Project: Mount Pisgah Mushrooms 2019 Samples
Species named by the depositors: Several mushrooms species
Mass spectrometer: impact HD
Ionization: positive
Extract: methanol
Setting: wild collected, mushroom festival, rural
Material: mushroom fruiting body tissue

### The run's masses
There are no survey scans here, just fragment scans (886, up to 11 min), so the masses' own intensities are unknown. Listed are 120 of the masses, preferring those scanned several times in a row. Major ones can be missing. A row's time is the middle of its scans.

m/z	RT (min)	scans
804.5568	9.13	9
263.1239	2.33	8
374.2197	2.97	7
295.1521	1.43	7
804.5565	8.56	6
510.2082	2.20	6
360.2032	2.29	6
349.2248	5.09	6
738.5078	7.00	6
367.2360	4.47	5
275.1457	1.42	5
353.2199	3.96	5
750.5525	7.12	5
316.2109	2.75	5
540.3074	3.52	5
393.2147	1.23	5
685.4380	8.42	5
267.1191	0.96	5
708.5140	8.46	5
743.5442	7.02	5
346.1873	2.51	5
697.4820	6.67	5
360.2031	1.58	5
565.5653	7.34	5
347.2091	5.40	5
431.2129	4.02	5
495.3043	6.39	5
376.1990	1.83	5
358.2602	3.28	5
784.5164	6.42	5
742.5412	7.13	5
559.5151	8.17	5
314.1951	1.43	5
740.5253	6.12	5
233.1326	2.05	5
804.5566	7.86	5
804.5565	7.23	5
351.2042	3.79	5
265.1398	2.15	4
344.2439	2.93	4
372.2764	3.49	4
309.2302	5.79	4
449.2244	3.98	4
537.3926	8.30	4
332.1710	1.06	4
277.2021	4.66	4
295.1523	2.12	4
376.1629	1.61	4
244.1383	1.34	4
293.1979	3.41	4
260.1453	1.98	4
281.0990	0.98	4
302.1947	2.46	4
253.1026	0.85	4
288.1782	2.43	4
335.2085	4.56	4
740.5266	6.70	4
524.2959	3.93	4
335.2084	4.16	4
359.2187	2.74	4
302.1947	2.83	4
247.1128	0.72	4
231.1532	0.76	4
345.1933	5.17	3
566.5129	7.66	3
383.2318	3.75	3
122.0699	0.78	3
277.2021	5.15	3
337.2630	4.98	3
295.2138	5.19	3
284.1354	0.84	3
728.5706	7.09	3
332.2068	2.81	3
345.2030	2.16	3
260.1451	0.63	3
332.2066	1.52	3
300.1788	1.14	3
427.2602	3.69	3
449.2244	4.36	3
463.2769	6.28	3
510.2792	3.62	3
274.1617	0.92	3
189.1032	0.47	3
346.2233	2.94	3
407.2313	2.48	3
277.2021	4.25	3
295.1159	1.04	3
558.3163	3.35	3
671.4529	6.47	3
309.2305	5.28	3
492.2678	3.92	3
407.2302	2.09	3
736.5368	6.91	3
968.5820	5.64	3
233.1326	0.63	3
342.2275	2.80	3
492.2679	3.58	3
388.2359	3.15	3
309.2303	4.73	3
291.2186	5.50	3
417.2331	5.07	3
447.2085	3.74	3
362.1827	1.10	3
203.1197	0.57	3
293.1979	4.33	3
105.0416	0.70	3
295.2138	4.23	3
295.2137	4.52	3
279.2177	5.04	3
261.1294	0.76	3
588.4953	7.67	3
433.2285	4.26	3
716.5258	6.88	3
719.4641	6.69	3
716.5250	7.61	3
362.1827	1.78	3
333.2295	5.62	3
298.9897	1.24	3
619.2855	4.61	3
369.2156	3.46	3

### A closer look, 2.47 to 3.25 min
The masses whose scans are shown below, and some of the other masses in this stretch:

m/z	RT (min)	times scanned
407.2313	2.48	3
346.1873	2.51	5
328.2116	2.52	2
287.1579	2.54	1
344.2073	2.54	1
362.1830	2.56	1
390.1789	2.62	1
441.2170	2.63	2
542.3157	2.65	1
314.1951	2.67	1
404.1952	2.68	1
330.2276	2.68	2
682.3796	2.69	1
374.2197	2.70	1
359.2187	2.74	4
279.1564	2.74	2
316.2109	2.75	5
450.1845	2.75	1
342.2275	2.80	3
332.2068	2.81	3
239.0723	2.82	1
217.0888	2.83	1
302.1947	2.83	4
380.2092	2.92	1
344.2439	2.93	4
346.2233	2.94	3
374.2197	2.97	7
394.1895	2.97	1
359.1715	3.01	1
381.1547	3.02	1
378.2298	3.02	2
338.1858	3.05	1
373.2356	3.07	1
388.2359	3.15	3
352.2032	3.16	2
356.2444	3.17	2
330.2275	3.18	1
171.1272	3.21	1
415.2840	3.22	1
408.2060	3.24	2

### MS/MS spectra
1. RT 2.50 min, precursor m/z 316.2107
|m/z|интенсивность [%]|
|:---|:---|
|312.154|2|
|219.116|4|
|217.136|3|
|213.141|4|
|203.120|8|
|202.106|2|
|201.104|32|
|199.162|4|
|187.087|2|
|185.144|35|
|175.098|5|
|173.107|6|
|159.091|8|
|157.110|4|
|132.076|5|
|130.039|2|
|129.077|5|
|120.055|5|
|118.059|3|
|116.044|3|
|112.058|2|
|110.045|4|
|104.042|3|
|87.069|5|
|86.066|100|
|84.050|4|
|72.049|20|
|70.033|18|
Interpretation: Tentative composition C16H30NO5+. A better scan would help confirm this. Much of the strong signal is not assigned to this ion.

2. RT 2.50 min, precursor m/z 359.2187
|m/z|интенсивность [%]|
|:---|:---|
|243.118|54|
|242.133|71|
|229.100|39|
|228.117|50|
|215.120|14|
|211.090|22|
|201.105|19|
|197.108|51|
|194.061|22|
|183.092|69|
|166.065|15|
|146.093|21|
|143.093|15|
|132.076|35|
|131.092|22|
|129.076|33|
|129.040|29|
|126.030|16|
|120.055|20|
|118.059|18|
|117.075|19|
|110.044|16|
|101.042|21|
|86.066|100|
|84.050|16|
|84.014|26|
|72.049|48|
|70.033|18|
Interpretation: By mass alone: 143.093 C5H11N4O+.

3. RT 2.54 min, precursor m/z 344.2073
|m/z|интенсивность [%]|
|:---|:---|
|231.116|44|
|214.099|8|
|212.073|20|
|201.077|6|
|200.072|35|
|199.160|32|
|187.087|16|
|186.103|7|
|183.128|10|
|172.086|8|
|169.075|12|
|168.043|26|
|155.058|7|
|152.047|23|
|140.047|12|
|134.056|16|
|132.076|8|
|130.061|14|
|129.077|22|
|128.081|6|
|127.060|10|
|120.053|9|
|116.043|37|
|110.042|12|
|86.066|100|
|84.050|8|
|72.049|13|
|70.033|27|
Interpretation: By mass alone: 172.086 C10H10N3+, 128.081 C5H10N3O+.

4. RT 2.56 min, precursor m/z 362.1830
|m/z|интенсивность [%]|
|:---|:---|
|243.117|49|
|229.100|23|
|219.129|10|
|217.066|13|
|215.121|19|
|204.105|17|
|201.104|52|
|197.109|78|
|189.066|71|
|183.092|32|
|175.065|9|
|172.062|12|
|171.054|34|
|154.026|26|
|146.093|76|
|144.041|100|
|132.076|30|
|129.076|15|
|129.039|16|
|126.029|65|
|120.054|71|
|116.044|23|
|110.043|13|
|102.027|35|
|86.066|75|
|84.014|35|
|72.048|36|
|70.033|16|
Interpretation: No annotation.

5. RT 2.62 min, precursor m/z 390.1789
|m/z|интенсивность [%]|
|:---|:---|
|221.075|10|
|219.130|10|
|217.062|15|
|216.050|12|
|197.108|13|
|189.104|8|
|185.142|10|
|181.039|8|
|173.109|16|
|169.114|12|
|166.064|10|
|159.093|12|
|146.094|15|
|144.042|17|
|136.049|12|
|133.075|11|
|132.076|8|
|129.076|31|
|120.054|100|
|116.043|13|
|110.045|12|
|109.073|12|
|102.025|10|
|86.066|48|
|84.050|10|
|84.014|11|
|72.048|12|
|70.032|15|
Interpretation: By mass alone: 133.075 C8H9N2+.

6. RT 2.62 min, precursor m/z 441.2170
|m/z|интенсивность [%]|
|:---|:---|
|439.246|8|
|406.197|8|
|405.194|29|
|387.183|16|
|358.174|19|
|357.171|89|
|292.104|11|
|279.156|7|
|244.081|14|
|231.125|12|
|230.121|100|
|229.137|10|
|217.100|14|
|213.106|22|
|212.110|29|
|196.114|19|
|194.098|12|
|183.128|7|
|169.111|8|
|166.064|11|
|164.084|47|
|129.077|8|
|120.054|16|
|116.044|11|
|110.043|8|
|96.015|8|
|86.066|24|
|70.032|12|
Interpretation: Mass differences fit 2 H2O to 405.194, 3 H2O to 387.183.

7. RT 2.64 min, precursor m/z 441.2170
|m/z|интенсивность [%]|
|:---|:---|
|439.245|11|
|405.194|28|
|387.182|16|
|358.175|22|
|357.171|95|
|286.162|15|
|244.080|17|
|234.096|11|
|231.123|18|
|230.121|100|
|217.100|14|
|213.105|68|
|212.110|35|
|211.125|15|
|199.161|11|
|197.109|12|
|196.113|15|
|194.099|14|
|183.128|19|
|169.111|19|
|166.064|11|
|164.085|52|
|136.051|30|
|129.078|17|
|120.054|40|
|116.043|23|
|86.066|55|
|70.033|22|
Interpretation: Mass differences fit 2 H2O to 405.194.

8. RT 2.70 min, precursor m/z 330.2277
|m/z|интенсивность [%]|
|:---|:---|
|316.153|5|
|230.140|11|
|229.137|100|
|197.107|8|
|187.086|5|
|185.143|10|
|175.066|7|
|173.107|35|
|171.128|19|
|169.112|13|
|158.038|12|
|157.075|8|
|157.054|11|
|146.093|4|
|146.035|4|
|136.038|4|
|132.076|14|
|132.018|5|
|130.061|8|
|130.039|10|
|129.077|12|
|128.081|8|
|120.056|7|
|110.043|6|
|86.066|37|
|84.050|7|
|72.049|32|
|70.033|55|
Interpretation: Tentative composition C17H32NO5+. A better scan would help confirm this. Much of the strong signal is not assigned to this ion.

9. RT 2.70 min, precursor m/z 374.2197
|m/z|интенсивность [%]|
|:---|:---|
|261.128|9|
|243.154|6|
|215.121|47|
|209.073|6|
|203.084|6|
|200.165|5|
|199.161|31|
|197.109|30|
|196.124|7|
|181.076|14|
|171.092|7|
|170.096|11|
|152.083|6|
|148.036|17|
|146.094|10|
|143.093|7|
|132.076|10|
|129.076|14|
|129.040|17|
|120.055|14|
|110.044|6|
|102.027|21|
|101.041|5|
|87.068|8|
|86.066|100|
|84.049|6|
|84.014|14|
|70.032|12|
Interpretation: By mass alone: 171.092 C11H11N2+, 170.096 C12H12N+, 120.055 C6H6N3+.

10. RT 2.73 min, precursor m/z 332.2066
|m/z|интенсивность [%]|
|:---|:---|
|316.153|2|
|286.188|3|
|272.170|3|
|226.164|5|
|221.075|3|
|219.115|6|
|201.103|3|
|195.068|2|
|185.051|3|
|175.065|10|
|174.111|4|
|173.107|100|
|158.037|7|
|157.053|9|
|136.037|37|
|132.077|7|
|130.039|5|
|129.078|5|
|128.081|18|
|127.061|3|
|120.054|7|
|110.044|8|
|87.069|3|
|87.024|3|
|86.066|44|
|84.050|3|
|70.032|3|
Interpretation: By mass alone: 173.107 C11H13N2+, 128.081 C5H10N3O+.

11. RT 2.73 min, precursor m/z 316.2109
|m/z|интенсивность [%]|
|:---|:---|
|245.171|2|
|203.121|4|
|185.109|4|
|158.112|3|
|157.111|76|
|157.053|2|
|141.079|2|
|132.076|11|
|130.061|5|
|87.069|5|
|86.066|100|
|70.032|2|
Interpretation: Tentative composition C16H30NO5+. A better scan would help confirm this. Much of the strong signal is not assigned to this ion.

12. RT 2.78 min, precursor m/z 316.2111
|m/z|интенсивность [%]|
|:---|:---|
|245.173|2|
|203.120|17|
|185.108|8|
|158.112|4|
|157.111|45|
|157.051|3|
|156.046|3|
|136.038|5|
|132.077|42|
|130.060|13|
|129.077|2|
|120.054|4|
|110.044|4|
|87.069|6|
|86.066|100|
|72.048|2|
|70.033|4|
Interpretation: Tentative composition C16H30NO5+. A better scan would help confirm this. Much of the strong signal is not assigned to this ion.

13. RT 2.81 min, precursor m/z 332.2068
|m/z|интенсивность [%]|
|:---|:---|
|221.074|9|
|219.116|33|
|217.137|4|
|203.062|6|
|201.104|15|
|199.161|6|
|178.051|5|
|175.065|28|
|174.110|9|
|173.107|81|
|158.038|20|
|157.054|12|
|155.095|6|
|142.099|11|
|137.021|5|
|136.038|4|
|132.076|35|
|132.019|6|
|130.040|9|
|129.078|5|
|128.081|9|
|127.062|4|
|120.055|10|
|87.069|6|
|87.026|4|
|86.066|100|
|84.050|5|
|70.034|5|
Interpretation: By mass alone: 173.107 C11H13N2+, 130.040 C7H4N3+, 128.081 C5H10N3O+, 120.055 C6H6N3+.

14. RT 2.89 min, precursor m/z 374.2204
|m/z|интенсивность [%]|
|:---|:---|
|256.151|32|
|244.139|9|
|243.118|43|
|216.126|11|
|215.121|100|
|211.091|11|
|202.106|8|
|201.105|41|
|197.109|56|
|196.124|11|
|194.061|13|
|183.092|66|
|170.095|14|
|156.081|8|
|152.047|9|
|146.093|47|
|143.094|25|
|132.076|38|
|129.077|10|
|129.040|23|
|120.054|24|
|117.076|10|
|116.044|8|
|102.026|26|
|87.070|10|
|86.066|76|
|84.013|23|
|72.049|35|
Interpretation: By mass alone: 156.081 C11H10N+.

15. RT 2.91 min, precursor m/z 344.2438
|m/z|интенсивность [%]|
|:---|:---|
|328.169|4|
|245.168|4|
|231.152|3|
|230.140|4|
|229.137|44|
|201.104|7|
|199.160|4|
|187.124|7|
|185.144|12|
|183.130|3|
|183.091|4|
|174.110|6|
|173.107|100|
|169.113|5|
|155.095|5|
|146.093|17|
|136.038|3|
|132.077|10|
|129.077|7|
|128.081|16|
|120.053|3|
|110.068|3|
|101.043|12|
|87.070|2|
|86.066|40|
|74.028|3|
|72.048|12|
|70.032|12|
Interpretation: By mass alone: 173.107 C11H13N2+, 128.081 C5H10N3O+.

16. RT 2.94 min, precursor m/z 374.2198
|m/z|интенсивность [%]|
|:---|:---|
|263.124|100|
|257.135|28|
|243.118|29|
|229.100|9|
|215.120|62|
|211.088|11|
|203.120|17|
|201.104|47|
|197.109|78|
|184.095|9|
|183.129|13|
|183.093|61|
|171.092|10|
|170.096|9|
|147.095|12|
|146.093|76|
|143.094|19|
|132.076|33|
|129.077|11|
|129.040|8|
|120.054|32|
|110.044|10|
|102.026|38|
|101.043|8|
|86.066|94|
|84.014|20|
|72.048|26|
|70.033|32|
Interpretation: By mass alone: 171.092 C11H11N2+, 170.096 C12H12N+.

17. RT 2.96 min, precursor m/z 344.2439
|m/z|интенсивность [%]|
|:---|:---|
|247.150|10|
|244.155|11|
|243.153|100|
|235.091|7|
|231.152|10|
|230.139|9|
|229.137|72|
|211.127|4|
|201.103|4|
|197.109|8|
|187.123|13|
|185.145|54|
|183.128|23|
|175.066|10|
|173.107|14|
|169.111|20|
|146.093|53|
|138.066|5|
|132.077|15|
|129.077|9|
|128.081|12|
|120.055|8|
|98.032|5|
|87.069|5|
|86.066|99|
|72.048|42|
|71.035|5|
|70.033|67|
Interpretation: Tentative composition C18H34NO5+. Much of the strong signal is not assigned to this ion.

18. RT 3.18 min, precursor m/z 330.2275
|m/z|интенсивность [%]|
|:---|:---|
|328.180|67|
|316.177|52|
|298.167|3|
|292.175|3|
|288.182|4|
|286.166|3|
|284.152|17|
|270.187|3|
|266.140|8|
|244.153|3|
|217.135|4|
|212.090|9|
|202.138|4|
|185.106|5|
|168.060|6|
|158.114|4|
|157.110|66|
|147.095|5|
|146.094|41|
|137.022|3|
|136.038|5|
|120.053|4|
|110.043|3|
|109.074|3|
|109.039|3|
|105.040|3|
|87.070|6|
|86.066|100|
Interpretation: Tentative composition C17H32NO5+. Much of the strong signal is not assigned to this ion.

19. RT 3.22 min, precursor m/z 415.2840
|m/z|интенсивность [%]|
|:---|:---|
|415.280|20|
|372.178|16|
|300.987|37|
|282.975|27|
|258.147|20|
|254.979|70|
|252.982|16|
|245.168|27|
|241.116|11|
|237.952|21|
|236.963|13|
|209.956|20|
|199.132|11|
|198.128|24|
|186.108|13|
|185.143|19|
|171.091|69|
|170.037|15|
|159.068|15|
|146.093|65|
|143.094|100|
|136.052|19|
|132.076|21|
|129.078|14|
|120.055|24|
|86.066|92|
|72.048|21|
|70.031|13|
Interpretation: By mass alone: 171.091 C11H11N2+, 120.055 C6H6N3+.

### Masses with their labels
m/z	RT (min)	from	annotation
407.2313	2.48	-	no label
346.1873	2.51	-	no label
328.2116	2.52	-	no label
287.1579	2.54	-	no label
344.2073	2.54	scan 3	no label
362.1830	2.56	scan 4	no label
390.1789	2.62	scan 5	no label
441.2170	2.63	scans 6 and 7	no label
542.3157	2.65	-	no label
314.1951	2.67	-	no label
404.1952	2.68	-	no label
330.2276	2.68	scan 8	tentatively C17H32NO5+ (the spectrum may be mixed)
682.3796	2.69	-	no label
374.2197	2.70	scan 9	no label
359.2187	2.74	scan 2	no label
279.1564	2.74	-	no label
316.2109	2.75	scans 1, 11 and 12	tentatively C16H30NO5+ (the spectrum may be mixed)
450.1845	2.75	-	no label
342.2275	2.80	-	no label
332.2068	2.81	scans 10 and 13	no label
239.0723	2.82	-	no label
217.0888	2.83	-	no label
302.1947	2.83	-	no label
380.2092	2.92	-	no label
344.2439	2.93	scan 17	tentatively C18H34NO5+ (the spectrum may be mixed)
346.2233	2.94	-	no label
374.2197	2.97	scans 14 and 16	no label
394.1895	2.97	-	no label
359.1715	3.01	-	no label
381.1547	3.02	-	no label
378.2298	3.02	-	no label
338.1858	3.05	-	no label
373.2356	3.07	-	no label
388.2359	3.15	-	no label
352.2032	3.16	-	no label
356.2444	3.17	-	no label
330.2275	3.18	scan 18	tentatively C17H32NO5+ (the spectrum may be mixed)
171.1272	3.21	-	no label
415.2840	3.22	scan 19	no label
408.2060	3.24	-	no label